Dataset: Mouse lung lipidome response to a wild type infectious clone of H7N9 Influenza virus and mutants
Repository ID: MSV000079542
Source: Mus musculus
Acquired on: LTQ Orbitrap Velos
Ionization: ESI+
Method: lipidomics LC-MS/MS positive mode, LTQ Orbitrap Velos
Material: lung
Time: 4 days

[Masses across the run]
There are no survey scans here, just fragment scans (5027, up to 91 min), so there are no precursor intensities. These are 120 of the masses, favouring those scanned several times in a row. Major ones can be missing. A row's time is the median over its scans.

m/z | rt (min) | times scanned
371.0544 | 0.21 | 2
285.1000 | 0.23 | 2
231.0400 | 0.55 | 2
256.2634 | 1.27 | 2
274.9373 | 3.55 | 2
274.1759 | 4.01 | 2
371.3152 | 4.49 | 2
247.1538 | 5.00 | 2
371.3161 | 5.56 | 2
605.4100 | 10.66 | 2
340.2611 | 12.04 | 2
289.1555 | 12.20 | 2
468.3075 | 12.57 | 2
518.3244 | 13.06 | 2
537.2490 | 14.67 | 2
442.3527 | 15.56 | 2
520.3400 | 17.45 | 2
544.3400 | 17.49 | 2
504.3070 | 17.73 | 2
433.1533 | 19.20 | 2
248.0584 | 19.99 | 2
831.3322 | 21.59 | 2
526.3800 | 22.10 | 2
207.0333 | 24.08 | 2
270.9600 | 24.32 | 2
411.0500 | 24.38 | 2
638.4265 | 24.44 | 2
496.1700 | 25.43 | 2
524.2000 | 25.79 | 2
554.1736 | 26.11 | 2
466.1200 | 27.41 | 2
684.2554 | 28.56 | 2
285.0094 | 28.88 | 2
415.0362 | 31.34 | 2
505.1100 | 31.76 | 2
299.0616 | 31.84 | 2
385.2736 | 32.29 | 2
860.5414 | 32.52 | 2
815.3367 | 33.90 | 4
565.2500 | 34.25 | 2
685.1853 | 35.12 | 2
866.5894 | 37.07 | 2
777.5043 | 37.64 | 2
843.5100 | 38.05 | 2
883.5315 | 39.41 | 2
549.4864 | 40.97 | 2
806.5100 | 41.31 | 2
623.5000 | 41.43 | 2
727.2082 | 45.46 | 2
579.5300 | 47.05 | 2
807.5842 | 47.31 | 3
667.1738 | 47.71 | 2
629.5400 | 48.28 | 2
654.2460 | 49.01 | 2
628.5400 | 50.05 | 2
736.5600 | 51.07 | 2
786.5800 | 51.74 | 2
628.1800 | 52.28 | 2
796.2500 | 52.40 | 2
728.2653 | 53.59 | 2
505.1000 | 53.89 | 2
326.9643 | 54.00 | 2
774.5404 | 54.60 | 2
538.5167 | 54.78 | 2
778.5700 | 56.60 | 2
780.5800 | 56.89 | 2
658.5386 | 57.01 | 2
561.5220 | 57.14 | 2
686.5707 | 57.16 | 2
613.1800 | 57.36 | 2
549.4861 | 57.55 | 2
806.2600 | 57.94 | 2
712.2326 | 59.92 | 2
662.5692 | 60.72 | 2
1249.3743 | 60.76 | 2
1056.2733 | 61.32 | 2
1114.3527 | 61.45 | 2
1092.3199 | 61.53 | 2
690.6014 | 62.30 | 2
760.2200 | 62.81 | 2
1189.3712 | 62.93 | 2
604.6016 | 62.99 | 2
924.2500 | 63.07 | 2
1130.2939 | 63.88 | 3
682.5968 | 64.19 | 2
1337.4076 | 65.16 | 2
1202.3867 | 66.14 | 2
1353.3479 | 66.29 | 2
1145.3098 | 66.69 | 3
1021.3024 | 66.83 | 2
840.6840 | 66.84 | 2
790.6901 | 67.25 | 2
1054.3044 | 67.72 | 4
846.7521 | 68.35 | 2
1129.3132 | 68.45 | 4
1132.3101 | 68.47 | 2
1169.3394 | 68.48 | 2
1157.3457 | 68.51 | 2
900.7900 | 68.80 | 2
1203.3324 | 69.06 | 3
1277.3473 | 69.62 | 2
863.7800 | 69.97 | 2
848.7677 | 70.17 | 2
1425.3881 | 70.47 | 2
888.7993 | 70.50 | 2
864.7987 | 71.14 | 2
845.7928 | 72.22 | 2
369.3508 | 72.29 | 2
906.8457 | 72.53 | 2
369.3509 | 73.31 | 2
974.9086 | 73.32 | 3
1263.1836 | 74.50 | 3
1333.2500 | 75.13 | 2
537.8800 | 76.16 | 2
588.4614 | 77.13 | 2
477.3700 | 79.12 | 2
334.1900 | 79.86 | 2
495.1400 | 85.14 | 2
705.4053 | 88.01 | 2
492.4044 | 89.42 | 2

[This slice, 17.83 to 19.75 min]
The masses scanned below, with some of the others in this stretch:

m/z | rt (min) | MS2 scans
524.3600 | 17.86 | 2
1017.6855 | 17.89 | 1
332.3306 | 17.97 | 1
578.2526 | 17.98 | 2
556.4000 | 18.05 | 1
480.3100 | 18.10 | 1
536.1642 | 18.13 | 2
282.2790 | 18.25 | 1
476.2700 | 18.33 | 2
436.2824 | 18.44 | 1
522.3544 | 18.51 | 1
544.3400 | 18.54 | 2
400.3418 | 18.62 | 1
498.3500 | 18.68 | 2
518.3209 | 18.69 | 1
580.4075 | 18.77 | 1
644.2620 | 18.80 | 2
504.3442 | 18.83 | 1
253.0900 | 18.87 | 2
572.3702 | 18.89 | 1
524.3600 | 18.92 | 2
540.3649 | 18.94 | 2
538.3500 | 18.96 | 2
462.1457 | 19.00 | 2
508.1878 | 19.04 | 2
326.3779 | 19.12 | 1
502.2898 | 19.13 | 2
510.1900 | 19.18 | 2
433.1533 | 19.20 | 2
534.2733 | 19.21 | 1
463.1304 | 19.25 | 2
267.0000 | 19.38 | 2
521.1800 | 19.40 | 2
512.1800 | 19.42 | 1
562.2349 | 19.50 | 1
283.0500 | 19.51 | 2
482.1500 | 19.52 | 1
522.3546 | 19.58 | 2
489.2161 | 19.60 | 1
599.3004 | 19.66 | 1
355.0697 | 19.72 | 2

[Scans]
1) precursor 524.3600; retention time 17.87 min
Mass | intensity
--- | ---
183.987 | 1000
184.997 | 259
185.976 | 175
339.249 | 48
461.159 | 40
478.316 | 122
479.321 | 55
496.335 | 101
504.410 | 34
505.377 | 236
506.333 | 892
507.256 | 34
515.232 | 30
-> Best ion formula, uncertain: C26H53NO7P+. What was isolated is the M+2 isotope of that ion.

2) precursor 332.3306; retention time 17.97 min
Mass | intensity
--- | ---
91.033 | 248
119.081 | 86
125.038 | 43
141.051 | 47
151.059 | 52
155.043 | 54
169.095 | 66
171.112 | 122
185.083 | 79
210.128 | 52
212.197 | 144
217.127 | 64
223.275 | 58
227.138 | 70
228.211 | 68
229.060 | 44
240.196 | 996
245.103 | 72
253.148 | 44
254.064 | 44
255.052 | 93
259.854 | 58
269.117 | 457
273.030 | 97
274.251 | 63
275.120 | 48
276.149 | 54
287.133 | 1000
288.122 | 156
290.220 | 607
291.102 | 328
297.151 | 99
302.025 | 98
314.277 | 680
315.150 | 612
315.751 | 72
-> Best ion formula, uncertain: C23H42N+. A better scan would help confirm this.

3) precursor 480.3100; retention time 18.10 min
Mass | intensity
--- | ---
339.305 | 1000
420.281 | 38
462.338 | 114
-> Tentatively the lipid LPE 18:1 (C23H46NO7P, [M+H]+). A better scan would help confirm this.

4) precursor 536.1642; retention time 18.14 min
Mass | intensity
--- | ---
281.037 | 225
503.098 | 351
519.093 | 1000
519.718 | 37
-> Reads as siloxane background ion. A better scan would help confirm this.

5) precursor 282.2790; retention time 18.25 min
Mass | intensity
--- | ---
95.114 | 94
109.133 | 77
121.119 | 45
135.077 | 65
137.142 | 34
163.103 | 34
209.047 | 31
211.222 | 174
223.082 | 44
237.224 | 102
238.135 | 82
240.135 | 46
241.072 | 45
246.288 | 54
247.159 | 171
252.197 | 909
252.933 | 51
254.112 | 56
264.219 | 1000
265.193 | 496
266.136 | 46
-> Best ion formula, uncertain: C18H36NO+. A better scan would help confirm this. Much of the strong signal is not assigned to this ion.

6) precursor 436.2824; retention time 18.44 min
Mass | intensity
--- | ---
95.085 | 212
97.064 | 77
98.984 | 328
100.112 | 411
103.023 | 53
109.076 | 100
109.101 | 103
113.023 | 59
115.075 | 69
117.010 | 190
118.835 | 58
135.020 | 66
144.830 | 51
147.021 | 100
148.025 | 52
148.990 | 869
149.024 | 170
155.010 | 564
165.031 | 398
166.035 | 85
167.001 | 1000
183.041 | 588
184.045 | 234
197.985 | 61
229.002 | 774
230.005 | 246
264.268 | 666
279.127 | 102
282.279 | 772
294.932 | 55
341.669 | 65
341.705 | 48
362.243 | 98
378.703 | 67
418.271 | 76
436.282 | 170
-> Small ions: 115.075 C6H11O2+, 113.023 C5H5O3+, 109.101 C8H13+, 109.076 C6H9N2+, 100.112 C6H14N+, 95.085 C7H11+. Formula: undetermined. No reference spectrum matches.

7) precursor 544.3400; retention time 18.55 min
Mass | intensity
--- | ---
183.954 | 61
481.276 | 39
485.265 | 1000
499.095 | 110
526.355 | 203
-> Formula candidates: C28H51NO7P+ 0.11. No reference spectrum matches.

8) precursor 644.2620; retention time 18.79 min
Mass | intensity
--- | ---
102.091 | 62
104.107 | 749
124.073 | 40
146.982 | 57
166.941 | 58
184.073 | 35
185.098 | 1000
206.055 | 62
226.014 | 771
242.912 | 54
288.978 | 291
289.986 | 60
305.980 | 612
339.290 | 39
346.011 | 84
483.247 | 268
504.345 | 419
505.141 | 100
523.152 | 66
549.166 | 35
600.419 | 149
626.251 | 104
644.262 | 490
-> Neutral losses: H2O to 626.251. Small ions: 104.107 C5H14NO+, 102.091 C5H12NO+. Possible markers: 104.107 (choline). Formula: undetermined. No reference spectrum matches.

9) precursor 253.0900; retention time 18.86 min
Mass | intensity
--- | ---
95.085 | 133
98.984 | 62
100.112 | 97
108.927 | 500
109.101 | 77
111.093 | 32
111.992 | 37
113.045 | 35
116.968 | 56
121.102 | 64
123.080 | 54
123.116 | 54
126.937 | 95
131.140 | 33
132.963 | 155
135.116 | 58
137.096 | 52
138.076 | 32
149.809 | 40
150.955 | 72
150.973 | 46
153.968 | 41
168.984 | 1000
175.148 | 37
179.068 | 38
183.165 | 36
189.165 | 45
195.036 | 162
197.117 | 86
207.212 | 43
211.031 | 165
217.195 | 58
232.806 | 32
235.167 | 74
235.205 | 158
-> Small ions: 137.096 C9H13O+, 135.116 C10H15+, 123.080 C8H11O+, 121.102 C9H13+, 109.101 C8H13+, 95.085 C7H11+. Formula: undetermined. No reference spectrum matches.

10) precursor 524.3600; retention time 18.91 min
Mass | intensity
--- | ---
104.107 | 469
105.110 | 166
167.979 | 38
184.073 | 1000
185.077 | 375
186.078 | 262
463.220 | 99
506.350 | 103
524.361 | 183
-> Best ion formula, uncertain: C26H53NO7P+. What was isolated is the M+2 isotope of that ion.

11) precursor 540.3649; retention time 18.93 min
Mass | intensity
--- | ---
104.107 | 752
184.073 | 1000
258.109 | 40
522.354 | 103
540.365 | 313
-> Ion C26H55NO8P+, likely [M+H]+ of C26H54NO8P; structure open. Likely class: Glycerophospholipids.
Peaks: m/z 104.107 C5H14NO+ | m/z 184.073 C5H15NO4P+ | m/z 258.109 C8H21NO6P+ | m/z 522.354 C26H53NO7P+ loss of H2O | m/z 540.365 precursor

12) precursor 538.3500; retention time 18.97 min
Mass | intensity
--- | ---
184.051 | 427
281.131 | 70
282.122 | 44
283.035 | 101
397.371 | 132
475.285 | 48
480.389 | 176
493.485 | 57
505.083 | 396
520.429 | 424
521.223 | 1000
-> Best ion formula, uncertain: C26H53NO8P+. A better scan would help confirm this. Much of the strong signal is not assigned to this ion.

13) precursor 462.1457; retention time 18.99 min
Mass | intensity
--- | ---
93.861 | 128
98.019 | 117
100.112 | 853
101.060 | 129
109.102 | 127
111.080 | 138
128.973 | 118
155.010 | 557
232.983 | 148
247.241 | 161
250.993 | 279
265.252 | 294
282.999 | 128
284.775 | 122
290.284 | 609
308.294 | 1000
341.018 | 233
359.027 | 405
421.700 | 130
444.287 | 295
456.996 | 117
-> Small ions: 101.060 C5H9O2+, 100.112 C6H14N+. Formula: undetermined. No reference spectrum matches.

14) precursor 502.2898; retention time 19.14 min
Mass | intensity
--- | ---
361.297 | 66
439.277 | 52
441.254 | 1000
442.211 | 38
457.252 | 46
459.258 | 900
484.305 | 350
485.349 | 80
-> The ion is C23H46NNaO7P+. A better scan would help confirm this. Much of the strong signal is not assigned to this ion.

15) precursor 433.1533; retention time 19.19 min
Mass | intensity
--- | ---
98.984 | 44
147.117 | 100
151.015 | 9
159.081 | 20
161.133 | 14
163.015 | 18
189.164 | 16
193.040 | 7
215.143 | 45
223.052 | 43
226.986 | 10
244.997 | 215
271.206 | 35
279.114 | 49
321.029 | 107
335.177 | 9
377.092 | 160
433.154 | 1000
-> Neutral losses: C4H8 to 377.092. Small ions: 161.133 C12H17+, 147.117 C11H15+. Formula candidates: C24H27NaO4P+ 0.12. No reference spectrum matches.

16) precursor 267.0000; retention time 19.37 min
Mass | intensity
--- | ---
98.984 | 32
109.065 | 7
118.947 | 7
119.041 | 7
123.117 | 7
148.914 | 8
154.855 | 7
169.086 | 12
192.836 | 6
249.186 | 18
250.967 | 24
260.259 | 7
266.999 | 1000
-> Reads as inorganic or metal-containing ion. A better scan would help confirm this.

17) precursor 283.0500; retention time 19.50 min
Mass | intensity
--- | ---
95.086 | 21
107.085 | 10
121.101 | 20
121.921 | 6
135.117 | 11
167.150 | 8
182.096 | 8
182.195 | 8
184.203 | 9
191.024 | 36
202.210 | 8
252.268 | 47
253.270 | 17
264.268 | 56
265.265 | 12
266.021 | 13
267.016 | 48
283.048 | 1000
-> Small ions: 95.086 C7H11+. Formula: undetermined. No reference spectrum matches.

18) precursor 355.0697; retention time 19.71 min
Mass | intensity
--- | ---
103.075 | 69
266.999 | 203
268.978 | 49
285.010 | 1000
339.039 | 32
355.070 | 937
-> Reads as siloxane background ion.

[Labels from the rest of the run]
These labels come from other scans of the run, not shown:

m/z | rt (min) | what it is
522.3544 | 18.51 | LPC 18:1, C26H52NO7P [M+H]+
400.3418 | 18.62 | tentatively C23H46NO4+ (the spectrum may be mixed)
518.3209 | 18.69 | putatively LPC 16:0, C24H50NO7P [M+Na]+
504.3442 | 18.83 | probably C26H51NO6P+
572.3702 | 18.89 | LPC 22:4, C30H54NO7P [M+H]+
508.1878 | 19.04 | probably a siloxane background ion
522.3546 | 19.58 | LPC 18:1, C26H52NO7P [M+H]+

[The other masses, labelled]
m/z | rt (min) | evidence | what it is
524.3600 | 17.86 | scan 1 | perhaps an isotope peak of C26H53NO7P+
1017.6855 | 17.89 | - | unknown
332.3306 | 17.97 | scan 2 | tentatively C23H42N+
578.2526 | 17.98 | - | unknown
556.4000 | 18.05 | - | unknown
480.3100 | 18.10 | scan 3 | tentatively LPE 18:1, C23H46NO7P [M+H]+
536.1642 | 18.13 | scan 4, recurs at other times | probably a siloxane background ion (perhaps background, or a peak's tail)
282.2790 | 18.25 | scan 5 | tentatively C18H36NO+ (the spectrum may be mixed)
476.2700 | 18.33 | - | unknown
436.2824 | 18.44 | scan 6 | unknown
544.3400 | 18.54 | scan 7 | unknown
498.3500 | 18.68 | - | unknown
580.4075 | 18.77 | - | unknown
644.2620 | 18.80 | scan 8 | unknown
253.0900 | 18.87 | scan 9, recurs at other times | unknown (perhaps background, or a peak's tail)
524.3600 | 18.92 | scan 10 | perhaps an isotope peak of C26H53NO7P+
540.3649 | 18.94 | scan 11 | probably C26H54NO8P [M+H]+
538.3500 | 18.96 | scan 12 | tentatively C26H53NO8P+ (the spectrum may be mixed)
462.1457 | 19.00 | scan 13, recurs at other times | unknown (perhaps background, or a peak's tail)
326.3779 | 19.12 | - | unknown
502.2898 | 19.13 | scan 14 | probably C23H46NNaO7P+ (the spectrum may be mixed)
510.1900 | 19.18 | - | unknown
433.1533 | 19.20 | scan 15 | unknown
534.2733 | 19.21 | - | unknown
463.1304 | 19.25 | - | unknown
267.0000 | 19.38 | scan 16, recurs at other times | probably an inorganic or metal-containing ion (perhaps background, or a peak's tail)
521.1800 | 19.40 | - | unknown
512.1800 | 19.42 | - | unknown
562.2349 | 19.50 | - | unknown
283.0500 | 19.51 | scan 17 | unknown
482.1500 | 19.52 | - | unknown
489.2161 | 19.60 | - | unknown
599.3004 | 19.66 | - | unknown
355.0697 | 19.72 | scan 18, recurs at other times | probably a siloxane background ion (perhaps background, or a peak's tail)